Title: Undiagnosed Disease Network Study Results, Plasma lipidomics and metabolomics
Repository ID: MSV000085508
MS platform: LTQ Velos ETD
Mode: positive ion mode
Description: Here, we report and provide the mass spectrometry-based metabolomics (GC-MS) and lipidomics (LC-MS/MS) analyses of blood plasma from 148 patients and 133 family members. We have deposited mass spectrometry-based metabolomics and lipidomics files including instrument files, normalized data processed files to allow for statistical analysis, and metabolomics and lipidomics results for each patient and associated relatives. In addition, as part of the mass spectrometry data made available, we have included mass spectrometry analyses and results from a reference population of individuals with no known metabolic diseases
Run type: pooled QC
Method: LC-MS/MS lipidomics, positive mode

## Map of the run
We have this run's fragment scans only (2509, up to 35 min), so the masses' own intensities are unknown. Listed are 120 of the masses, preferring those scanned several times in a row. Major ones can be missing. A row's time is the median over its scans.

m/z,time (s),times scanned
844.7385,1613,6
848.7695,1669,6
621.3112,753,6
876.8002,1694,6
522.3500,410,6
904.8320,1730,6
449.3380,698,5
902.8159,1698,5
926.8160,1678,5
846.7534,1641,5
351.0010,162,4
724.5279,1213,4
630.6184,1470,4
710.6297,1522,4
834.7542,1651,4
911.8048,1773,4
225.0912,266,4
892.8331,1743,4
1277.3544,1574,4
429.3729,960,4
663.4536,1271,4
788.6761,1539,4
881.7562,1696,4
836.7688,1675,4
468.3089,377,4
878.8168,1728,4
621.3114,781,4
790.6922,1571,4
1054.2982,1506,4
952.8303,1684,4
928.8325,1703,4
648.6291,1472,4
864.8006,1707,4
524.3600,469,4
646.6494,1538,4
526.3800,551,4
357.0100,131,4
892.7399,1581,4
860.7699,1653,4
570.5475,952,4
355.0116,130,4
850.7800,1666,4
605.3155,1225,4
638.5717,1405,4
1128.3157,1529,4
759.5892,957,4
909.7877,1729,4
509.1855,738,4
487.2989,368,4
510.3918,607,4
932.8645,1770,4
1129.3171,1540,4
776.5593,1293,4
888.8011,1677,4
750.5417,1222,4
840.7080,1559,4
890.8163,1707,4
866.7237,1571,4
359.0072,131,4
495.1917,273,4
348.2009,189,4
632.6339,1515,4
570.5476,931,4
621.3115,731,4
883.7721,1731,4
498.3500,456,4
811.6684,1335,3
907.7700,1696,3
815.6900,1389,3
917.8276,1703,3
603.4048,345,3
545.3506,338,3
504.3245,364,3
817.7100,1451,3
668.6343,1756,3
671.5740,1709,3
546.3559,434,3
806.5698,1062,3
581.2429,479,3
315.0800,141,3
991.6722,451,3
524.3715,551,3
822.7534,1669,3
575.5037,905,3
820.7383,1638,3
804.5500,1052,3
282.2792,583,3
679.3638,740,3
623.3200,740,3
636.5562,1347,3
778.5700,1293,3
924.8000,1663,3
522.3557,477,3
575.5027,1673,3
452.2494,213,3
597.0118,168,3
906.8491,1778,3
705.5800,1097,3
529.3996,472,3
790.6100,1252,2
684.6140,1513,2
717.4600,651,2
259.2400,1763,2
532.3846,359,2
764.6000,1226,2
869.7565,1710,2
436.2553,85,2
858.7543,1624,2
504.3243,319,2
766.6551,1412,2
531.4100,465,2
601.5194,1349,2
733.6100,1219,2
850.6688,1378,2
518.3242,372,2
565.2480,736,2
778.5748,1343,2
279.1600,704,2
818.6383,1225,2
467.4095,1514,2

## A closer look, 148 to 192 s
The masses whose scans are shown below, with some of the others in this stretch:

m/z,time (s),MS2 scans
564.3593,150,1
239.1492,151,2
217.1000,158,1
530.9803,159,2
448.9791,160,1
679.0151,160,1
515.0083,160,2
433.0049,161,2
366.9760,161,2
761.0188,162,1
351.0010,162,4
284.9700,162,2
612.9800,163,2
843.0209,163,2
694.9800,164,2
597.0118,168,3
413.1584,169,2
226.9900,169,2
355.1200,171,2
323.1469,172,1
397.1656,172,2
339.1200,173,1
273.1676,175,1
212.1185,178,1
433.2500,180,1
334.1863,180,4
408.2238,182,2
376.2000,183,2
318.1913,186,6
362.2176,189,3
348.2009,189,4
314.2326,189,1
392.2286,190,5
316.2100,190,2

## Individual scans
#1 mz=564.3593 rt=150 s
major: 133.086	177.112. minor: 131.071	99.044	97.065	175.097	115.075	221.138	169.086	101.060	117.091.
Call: dodecaethylene glycol, OCCOCCOCCOCCOCCOCCOCCOCCOCCOCCOCCOCCO; C24H50O13, [M+NH4]+. No standard was run. Class: Organooxygen compounds.
Structure candidates for C24H50O13 [M+NH4]+, most likely first: dodecaethylene glycol, OCCOCCOCCOCCOCCOCCOCCOCCOCCOCCOCCOCCO, p=91% | not listed, p=9%
Peak assignments: 99.044 C5H7O2+ | 131.071 C6H11O3+ | 133.086 C6H13O3+ (piece *CCOCCOCCO) | 177.112 C8H17O4+ (piece *CCOCCOCCOCCO)

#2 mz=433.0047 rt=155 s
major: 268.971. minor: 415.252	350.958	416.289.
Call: Likely inorganic or metal-containing ion.

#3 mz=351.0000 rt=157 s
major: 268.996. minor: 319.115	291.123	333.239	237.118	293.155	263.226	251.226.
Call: Likely salt cluster ion: C8H12O8Na5+. A better scan would help confirm this.

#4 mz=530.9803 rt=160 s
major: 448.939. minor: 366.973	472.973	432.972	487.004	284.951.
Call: Likely inorganic or metal-containing ion.

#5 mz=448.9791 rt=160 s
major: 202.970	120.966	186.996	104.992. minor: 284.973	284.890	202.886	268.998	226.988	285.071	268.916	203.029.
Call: Likely inorganic or metal-containing ion.

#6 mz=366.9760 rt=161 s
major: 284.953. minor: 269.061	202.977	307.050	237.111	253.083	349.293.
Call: Likely salt cluster ion: C6H12O10PNa4+. A better scan would help confirm this.

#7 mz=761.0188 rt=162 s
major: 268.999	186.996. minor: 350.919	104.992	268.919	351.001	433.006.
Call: Likely salt cluster ion: C18H27O18Na10+.

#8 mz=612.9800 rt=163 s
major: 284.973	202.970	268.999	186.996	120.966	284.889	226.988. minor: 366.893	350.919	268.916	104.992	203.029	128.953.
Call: Likely inorganic or metal-containing ion.

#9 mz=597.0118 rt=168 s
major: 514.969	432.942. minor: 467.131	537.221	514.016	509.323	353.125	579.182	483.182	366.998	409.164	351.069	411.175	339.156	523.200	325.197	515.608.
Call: Likely salt cluster ion: C14H21O14Na8+. A better scan would help confirm this.

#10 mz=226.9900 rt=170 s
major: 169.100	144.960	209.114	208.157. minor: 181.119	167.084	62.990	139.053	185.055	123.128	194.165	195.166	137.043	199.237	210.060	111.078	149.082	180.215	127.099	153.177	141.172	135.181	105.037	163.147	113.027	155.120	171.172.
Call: Likely inorganic or metal-containing ion. A better scan would help confirm this.

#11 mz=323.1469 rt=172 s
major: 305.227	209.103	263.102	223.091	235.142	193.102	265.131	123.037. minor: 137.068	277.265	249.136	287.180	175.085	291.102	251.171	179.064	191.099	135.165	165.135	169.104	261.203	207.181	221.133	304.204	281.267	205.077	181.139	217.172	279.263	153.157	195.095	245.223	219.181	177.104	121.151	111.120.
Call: Ion formula probably C15H24NaO6+. A better scan would help confirm this. Much of the strong signal is not assigned to this ion.

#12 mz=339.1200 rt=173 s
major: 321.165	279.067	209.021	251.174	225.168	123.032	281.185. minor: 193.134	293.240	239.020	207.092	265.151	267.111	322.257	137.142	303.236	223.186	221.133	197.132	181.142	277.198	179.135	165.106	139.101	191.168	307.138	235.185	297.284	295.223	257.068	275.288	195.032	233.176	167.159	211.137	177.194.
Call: Ion formula probably C15H24KO6+. Another ion of the same compound would help confirm this. Much of the strong signal is not assigned to this ion.

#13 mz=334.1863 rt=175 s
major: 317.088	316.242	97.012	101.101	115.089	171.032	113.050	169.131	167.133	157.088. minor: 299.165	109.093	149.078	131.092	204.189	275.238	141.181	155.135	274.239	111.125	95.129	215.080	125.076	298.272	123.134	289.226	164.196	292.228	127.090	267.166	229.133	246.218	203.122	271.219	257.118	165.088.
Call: The ion is C15H28NO7+. A better scan would help confirm this. Much of the strong signal is not assigned to this ion.

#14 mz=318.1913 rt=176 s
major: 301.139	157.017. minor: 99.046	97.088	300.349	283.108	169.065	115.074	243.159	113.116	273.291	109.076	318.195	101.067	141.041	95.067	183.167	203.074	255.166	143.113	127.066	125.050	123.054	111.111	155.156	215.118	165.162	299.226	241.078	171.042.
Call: The ion is C15H28NO6+. A better scan would help confirm this. Much of the strong signal is not assigned to this ion.

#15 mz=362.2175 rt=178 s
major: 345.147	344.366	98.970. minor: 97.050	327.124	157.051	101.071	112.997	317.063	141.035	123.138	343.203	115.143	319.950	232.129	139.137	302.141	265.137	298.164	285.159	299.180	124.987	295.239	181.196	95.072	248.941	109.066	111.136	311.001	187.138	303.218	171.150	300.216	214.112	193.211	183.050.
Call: The ion is C17H32NO7+. A better scan would help confirm this. Much of the strong signal is not assigned to this ion.

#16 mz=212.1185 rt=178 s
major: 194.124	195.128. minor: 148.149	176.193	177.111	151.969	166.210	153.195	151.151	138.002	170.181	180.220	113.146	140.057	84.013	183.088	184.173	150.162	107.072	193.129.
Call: Ion formula probably C13H14N3+. A better scan would help confirm this. Much of the strong signal is not assigned to this ion.

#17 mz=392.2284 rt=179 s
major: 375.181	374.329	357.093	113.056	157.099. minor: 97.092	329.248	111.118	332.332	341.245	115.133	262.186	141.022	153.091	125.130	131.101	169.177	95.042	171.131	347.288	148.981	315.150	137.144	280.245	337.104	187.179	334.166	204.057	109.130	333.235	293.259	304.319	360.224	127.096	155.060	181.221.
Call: Ion formula probably C19H30N5O4+. A better scan would help confirm this. Much of the strong signal is not assigned to this ion.

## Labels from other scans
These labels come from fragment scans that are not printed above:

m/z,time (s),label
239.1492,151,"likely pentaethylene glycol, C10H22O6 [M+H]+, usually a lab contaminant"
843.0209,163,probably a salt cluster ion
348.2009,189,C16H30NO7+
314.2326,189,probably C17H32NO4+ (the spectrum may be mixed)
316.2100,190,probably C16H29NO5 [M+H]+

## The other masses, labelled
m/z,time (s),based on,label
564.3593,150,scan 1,"dodecaethylene glycol, C24H50O13 [M+NH4]+, usually a lab contaminant"
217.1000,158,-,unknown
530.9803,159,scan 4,probably an inorganic or metal-containing ion
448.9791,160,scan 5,probably an inorganic or metal-containing ion
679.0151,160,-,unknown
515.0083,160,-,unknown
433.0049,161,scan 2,probably an inorganic or metal-containing ion
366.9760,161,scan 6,probably a salt cluster ion
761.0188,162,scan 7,probably a salt cluster ion
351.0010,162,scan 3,probably a salt cluster ion
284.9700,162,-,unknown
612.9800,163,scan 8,probably an inorganic or metal-containing ion
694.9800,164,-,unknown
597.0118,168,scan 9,probably a salt cluster ion
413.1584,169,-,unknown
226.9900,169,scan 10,probably an inorganic or metal-containing ion
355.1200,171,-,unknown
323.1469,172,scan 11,tentatively C15H24NaO6+ (the spectrum may be mixed)
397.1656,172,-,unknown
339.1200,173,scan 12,tentatively C15H24KO6+ (the spectrum may be mixed)
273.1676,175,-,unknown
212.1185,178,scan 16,tentatively C13H14N3+ (the spectrum may be mixed)
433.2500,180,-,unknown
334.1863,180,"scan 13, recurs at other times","probably C15H28NO7+ (the spectrum may be mixed) (perhaps background, or a peak's tail)"
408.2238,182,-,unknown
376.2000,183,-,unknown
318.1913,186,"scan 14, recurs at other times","probably C15H28NO6+ (the spectrum may be mixed) (perhaps background, or a peak's tail)"
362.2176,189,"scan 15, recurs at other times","probably C17H32NO7+ (the spectrum may be mixed) (perhaps background, or a peak's tail)"
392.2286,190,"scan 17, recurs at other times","tentatively C19H30N5O4+ (the spectrum may be mixed) (perhaps background, or a peak's tail)"